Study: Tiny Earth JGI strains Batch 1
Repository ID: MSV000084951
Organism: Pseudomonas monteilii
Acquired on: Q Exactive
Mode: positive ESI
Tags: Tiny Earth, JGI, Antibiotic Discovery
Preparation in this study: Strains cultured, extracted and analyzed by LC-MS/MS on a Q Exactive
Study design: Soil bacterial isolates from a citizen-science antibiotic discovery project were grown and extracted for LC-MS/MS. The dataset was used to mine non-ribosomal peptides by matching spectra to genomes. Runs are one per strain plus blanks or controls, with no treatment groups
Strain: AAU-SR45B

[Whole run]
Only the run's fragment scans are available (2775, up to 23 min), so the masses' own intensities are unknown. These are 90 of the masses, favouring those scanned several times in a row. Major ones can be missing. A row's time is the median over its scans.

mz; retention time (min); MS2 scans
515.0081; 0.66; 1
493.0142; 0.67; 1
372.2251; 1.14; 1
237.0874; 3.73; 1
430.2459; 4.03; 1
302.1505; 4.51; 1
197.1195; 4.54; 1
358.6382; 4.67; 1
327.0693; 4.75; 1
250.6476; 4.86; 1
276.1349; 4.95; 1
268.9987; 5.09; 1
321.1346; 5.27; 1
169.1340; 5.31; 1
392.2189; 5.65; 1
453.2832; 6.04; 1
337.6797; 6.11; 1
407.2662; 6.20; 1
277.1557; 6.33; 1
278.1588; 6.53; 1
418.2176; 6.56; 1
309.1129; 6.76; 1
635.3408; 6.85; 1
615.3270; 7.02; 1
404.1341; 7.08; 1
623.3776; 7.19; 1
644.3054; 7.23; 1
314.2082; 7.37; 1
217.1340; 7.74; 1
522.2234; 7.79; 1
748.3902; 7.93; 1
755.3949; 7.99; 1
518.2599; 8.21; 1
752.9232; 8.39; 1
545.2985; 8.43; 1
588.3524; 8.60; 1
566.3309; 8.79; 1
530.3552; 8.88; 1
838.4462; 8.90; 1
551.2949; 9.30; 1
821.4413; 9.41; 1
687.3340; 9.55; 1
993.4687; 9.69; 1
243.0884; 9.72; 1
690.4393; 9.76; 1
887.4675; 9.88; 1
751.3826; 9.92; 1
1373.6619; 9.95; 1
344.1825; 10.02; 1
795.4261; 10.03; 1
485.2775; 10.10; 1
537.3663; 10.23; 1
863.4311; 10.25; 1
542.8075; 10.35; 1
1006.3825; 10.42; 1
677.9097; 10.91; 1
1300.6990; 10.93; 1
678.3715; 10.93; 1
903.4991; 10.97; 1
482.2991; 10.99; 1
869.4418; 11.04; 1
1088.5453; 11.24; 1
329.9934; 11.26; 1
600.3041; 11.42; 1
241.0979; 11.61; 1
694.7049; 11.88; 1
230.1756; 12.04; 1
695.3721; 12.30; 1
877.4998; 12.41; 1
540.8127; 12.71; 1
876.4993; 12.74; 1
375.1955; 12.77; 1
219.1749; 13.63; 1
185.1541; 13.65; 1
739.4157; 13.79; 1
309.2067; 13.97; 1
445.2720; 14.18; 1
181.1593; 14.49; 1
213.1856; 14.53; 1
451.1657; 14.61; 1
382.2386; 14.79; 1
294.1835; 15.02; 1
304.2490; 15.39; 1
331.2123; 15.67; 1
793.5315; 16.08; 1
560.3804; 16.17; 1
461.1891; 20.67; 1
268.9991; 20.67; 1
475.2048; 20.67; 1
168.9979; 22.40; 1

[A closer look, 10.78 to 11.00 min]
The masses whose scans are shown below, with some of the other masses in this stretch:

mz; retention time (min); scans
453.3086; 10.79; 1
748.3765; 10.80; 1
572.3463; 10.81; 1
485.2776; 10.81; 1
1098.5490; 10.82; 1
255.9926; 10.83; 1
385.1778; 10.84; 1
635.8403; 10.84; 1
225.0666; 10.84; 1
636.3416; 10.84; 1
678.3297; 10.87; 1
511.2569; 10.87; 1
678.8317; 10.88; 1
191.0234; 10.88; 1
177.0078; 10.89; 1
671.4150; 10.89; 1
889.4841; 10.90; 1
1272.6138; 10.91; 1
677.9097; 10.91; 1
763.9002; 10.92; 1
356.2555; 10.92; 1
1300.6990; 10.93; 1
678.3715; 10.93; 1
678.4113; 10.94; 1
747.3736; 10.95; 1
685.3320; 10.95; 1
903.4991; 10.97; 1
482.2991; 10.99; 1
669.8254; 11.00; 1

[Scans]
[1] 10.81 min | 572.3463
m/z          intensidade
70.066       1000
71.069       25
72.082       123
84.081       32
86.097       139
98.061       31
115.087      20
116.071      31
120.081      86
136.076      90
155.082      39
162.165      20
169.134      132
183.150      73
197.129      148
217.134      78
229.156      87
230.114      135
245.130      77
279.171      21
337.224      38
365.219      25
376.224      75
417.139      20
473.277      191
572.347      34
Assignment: Ion formula probably C30H46N5O6+. The call may need more than this one scan. Estimated probability 0.68.
Annotated peaks:
  70.066 C4H8N+
  72.082 C4H10N+
  86.097 C5H12N+
  120.081 C8H10N+
  136.076 C8H10NO+
  169.134 C9H17N2O+
  183.150 C10H19N2O+
  197.129 C10H17N2O2+
  217.134 C13H17N2O+
  229.156 C11H21N2O3+
  230.114 C9H16N3O4+
  245.130 C14H17N2O2+
  376.224 C20H30N3O4+
  473.277 C25H37N4O5+ (C5H9NO lost)
  572.347 precursor

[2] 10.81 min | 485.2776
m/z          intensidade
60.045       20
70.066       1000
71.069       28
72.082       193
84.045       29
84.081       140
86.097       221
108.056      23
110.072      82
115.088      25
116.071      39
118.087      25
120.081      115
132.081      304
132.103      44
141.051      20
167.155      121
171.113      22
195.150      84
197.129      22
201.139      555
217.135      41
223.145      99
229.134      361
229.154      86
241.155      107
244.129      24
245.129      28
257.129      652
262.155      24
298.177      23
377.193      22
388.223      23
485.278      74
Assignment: The ion is C26H37N4O5+. Estimated probability 0.92.
Annotated peaks:
  70.066 C4H8N+
  72.082 C4H10N+
  84.081 C5H10N+
  86.097 C5H12N+
  110.072 C5H8N3+
  120.081 C8H10N+
  132.081 C9H10N+
  132.103 C6H14NO2+
  167.155 C10H19N2+
  195.150 C11H19N2O+
  201.139 C13H17N2+
  217.135 C13H17N2O+
  223.145 C12H19N2O2+
  229.134 C14H17N2O+
  241.155 C12H21N2O3+
  257.129 C15H17N2O2+
  485.278 precursor

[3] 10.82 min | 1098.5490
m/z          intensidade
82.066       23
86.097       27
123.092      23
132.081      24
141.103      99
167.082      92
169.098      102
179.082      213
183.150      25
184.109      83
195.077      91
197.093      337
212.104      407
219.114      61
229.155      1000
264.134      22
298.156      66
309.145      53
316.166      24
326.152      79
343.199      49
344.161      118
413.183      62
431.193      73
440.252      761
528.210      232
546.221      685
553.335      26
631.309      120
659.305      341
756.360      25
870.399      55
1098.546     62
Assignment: Fragments with one fitting formula: 169.098 C8H13N2O2+, 167.082 C8H11N2O2+, 141.103 C7H13N2O+.

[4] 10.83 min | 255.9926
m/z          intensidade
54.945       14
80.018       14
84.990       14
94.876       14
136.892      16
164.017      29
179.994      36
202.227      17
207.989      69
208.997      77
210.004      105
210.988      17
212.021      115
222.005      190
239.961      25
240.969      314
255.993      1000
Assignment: Ion formula probably C10H10NOS3+. Estimated probability 0.88.
Annotated peaks:
  164.017 C8H6NOS+ (C2H4S2 lost)
  179.994 C8H6NS2+ (C2H4OS lost)
  207.989 C9H6NOS2+ (CH4S lost)
  208.997 C9H7NOS2+•
  210.004 C9H8NOS2+ (CH2S lost)
  212.021 C9H10NOS2+ (CS lost)
  222.005 C10H8NOS2+ (H2S lost)
  239.961 C9H6NOS3+ (CH4 lost)
  240.969 C9H7NOS3+•
  255.993 precursor

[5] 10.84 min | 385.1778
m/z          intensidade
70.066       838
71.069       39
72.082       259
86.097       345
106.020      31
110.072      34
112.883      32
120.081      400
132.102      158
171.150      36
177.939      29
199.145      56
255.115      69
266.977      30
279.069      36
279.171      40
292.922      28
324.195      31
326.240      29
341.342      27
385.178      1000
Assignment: Ion formula probably C21H25N2O5+. Estimated probability 0.52.
Annotated peaks:
  70.066 C4H8N+
  72.082 C4H10N+
  86.097 C5H12N+
  120.081 C8H10N+
  132.102 C6H14NO2+
  171.150 C9H19N2O+
  199.145 C10H19N2O2+
  255.115 C15H15N2O2+
  385.178 precursor

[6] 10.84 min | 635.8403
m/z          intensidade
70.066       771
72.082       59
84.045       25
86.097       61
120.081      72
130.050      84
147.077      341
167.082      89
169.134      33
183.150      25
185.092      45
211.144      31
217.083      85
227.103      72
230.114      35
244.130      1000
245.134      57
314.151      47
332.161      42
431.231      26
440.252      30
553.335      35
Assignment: Fragments with one fitting formula: 167.082 C8H11N2O2+, 147.077 C5H11N2O3+, 130.050 C5H8NO3+, 120.081 C8H10N+, 86.097 C5H12N+.

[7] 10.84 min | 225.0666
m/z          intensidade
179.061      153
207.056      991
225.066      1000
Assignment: [M+H]+ of C13H8N2O2; probably phenazine-1-carboxylic acid, O=C(O)c1cccc2nc3ccccc3nc12 or a near isomer. Estimated probability 0.88.
Annotated peaks:
  179.061 C12H7N2+ (CH2O2 lost)
  207.056 C13H7N2O+ (H2O lost)
  225.066 precursor
Candidates for C13H8N2O2 [M+H]+, with the chance of each:
  0.48 phenazine-1-carboxylic acid, O=C(O)c1cccc2nc3ccccc3nc12
  0.52 other

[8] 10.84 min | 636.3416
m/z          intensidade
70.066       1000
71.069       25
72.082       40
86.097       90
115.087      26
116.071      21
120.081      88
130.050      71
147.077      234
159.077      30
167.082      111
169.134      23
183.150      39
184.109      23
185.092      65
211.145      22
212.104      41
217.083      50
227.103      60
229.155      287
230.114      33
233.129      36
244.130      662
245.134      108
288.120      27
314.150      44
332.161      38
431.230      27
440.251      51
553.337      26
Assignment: Likely formula C34H45N5O7 ([M+H]+, ion C34H46N5O7+). A better scan would help confirm this. Estimated probability 0.72.
Annotated peaks:
  70.066 C4H8N+
  86.097 C5H12N+
  120.081 C8H10N+
  130.050 C5H8NO3+
  147.077 C5H11N2O3+
  167.082 C8H11N2O2+
  185.092 C8H13N2O3+
  212.104 C9H14N3O3+
  217.083 C8H13N2O5+
  227.103 C10H15N2O4+
  229.155 C11H21N2O3+
  244.130 C10H18N3O4+
  440.251 C20H34N5O6+

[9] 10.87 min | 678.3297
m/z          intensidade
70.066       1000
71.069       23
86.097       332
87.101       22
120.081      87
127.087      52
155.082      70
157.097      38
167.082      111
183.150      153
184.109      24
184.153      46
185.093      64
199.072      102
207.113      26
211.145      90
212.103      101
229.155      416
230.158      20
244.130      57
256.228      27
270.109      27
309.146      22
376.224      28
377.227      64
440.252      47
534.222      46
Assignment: Fragments with one fitting formula: 167.082 C8H11N2O2+, 155.082 C7H11N2O2+, 127.087 C6H11N2O+, 120.081 C8H10N+, 86.097 C5H12N+. Commonly read as 86.097 (leucine or isoleucine immonium), though other structures fit.

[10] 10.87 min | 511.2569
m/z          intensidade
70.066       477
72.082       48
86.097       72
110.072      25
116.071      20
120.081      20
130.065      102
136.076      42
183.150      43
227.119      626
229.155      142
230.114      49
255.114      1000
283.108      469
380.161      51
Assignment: Likely formula C27H34N4O6 ([M+H]+, ion C27H35N4O6+). Estimated probability 0.95.
Annotated peaks:
  70.066 C4H8N+
  72.082 C4H10N+
  86.097 C5H12N+
  130.065 C9H8N+
  136.076 C8H10NO+
  183.150 C10H19N2O+
  227.119 C14H15N2O+
  229.155 C11H21N2O3+
  230.114 C9H16N3O4+
  255.114 C15H15N2O2+
  283.108 C16H15N2O3+
  380.161 C21H22N3O4+

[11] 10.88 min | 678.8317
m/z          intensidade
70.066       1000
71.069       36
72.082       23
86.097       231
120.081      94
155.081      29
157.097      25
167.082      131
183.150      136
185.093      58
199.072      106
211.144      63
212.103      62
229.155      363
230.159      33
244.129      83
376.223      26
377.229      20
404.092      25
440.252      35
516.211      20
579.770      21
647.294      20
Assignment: Fragments with one fitting formula: 167.082 C8H11N2O2+, 120.081 C8H10N+, 86.097 C5H12N+. Commonly read as 86.097 (leucine or isoleucine immonium), though other structures fit.

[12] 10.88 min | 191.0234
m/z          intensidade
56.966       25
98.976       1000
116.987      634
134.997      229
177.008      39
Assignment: Likely calcium adduct ion: CaC5H11O5+. Estimated probability 0.88.

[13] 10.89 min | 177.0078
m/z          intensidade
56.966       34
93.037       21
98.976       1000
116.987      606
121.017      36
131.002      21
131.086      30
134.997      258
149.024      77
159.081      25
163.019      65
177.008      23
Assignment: Likely calcium adduct ion: CaC4H9O5+. Estimated probability 0.91.

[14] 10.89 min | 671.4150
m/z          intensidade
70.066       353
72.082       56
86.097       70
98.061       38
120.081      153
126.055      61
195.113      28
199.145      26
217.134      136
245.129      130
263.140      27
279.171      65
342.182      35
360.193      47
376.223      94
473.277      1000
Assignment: Tentatively CC(C)CC(NC(=O)C(Cc1ccccc1)NC(=O)C1CCCN1C(=O)C1CCCN1C(=O)C(NC(=O)C(N)C(C)C)C(C)C)C(=O)O or a related isomer (C35H54N6O7, [M+H]+). Estimated probability 0.61.
Annotated peaks:
  70.066 C4H8N+
  72.082 C4H10N+
  86.097 C5H12N+
  120.081 C8H10N+
  126.055 C6H8NO2+
  217.134 C13H17N2O+
  245.129 C14H17N2O2+
  279.171 C15H23N2O3+
  360.193 C19H26N3O4+
  376.223 C20H30N3O4+
  473.277 C25H37N4O5+

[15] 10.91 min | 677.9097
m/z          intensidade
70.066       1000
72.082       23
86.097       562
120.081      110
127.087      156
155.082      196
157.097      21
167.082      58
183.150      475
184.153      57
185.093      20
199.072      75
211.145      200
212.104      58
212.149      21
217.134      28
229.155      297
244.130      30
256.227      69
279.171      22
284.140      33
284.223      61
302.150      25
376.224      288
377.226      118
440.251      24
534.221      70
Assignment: Fragments with one fitting formula: 167.082 C8H11N2O2+, 155.082 C7H11N2O2+, 127.087 C6H11N2O+, 120.081 C8H10N+, 86.097 C5H12N+. Commonly read as 86.097 (leucine or isoleucine immonium), though other structures fit.

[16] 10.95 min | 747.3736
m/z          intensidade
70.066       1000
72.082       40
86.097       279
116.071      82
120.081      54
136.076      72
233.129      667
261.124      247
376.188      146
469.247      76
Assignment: Likely formula C39H50N6O9 ([M+H]+, ion C39H51N6O9+). Estimated probability 0.97.
Annotated peaks:
  70.066 C4H8N+
  86.097 C5H12N+
  116.071 C5H10NO2+
  120.081 C8H10N+
  136.076 C8H10NO+
  233.129 C13H17N2O2+
  261.124 C14H17N2O3+
  376.188 C19H26N3O5+
  469.247 C25H33N4O5+
Candidates for C39H50N6O9 [M+H]+, with the chance of each:
  0.10 CC(C)CC(NC(=O)C(Cc1ccccc1)NC(=O)C1CCC(=O)N1)C(=O)N1CCCC1C(=O)NC(Cc1ccc(O)cc1)C(=O)N1CCCC1C(=O)O (in silico)
  0.90 other

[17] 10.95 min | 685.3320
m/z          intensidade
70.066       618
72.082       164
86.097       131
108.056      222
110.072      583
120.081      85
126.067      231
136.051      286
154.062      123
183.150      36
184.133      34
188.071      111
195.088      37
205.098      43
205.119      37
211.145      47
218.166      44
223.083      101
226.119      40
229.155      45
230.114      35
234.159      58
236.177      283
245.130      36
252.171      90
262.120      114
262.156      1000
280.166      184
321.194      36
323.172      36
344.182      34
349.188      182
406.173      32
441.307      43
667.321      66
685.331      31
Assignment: Fragments with one fitting formula: 154.062 C6H8N3O2+, 126.067 C5H8N3O+, 120.081 C8H10N+, 110.072 C5H8N3+, 108.056 C5H6N3+, 86.097 C5H12N+. Commonly read as 110.072 (histidine immonium), though other structures fit.

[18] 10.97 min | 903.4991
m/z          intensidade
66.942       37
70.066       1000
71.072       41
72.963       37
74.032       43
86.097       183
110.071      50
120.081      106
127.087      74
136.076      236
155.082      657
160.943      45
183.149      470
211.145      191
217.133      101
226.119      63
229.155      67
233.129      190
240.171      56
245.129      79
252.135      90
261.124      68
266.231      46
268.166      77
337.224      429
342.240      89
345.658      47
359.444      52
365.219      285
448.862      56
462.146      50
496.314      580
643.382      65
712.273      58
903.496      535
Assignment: Likely formula C47H66N8O10 ([M+H]+, ion C47H67N8O10+). Estimated probability 0.96.
Annotated peaks:
  70.066 C4H8N+
  86.097 C5H12N+
  110.071 C5H8N3+
  120.081 C8H10N+
  127.087 C6H11N2O+
  136.076 C8H10NO+
  155.082 C7H11N2O2+
  183.149 C10H19N2O+
  211.145 C11H19N2O2+
  217.133 C13H17N2O+
  226.119 C10H16N3O3+
  229.155 C11H21N2O3+
  233.129 C13H17N2O2+
  240.171 C12H22N3O2+
  245.129 C14H17N2O2+
  252.135 C12H18N3O3+
  261.124 C14H17N2O3+
  266.231 C9H28N7O2+
  268.166 C13H22N3O3+
  342.240 C17H32N3O4+
  462.146 C28H20N3O4+
  903.496 precursor
Candidates for C47H66N8O10 [M+H]+, with the chance of each:
  0.09 CCC(C)C(NC(=O)C1CCCN1C(=O)CNC(=O)C1CCCN1C(=O)C(Cc1ccccc1)NC(=O)C1CCCN1C(=O)C(N)Cc1ccc(O)cc1)C(=O)NC(CC(C)C)C(=O)O (in silico)
  0.04 CC(C)CC(NC(=O)C(CC(C)C)NC(=O)C1CCCN1C(=O)CNC(=O)C1CCCN1C(=O)C(Cc1ccccc1)NC(=O)C1CCCN1C(=O)C(N)Cc1ccc(O)cc1)C(=O)O (in silico)
  0.87 other

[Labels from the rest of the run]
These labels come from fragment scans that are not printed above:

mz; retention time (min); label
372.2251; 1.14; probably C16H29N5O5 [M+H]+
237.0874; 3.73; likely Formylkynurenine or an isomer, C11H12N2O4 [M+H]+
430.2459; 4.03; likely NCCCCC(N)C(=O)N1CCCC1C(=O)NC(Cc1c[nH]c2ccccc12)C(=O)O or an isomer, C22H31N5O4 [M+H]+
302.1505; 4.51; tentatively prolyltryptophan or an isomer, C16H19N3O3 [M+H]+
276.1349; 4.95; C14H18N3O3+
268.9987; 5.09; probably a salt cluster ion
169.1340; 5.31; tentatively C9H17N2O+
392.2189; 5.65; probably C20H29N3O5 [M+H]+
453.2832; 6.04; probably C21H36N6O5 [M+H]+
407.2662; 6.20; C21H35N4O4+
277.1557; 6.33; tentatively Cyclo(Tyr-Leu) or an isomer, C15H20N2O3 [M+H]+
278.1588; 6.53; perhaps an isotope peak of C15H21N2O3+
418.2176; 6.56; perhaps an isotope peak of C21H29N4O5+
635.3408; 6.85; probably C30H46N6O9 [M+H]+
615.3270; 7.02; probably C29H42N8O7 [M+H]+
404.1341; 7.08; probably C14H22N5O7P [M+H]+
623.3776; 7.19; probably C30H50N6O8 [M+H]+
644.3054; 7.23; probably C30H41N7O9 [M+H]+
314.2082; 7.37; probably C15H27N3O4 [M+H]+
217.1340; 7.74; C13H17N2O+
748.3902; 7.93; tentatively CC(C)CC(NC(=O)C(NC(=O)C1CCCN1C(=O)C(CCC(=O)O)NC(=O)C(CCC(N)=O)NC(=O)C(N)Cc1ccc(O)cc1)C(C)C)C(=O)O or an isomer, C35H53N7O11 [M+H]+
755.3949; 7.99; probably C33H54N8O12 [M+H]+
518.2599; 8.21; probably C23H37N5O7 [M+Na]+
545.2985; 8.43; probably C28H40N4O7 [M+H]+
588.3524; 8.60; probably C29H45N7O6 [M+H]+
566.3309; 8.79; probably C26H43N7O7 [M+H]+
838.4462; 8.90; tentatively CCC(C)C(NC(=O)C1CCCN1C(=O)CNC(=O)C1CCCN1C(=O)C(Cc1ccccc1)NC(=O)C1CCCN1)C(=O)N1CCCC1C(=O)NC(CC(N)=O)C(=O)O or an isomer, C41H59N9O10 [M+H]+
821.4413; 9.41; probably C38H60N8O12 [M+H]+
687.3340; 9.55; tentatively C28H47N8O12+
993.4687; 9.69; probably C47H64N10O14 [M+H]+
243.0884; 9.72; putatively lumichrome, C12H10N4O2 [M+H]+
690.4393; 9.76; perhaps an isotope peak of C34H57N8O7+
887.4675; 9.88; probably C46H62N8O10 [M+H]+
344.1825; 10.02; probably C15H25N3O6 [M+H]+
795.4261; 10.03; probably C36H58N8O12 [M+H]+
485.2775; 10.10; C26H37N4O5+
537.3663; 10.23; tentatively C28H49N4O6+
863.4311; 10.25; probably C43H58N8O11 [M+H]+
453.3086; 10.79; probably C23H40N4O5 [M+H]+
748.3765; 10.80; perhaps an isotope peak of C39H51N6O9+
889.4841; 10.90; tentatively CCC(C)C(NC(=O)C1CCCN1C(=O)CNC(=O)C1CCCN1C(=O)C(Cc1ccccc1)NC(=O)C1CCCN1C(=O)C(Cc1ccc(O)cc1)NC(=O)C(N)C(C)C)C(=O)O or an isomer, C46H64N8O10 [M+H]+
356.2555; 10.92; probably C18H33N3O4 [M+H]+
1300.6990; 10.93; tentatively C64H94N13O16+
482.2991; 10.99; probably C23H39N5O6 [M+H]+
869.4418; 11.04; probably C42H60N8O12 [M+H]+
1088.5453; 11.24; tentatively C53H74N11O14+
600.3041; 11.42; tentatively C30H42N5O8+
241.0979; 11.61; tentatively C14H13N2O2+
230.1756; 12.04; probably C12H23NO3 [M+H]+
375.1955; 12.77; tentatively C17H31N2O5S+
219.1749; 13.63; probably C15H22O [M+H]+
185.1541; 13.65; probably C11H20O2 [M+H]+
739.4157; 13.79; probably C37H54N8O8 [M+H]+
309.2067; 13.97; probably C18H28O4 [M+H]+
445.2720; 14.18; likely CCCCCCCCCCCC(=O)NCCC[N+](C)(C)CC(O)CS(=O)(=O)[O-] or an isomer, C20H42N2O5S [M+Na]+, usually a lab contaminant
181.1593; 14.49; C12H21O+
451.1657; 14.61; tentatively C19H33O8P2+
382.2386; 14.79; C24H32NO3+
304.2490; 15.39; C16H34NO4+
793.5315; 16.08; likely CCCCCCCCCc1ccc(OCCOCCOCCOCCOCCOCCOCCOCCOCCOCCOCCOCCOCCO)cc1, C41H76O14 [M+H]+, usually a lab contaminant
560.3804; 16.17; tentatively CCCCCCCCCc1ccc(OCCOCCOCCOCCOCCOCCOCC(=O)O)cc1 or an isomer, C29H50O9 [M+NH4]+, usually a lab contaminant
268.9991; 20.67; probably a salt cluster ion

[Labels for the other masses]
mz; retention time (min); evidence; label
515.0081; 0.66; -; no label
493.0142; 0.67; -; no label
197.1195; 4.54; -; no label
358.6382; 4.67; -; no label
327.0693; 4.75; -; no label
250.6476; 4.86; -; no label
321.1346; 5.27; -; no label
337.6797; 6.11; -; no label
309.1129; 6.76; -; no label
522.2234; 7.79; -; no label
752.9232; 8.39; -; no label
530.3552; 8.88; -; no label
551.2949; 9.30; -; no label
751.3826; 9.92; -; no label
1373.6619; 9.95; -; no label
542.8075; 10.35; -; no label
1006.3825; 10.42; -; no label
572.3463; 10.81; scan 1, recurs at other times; tentatively C30H46N5O6+ (perhaps background, or a peak's tail)
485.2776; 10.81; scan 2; C26H37N4O5+
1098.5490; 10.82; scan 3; no label
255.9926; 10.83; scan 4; tentatively C10H10NOS3+
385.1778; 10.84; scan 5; tentatively C21H25N2O5+
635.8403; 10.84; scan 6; no label
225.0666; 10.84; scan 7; likely phenazine-1-carboxylic acid or an isomer, C13H8N2O2 [M+H]+
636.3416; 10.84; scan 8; probably C34H45N5O7 [M+H]+
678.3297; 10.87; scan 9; no label
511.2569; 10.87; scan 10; probably C27H34N4O6 [M+H]+
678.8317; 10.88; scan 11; no label
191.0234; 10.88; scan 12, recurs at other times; probably a calcium adduct ion (perhaps background, or a peak's tail)
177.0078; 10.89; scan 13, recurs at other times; probably a calcium adduct ion (perhaps background, or a peak's tail)
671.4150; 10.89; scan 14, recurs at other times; tentatively CC(C)CC(NC(=O)C(Cc1ccccc1)NC(=O)C1CCCN1C(=O)C1CCCN1C(=O)C(NC(=O)C(N)C(C)C)C(C)C)C(=O)O or an isomer, C35H54N6O7 [M+H]+ (perhaps background, or a peak's tail)
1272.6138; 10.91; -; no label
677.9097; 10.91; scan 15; no label
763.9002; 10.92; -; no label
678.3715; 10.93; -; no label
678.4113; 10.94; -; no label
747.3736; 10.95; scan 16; probably C39H50N6O9 [M+H]+
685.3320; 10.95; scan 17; no label
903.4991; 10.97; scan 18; probably C47H66N8O10 [M+H]+
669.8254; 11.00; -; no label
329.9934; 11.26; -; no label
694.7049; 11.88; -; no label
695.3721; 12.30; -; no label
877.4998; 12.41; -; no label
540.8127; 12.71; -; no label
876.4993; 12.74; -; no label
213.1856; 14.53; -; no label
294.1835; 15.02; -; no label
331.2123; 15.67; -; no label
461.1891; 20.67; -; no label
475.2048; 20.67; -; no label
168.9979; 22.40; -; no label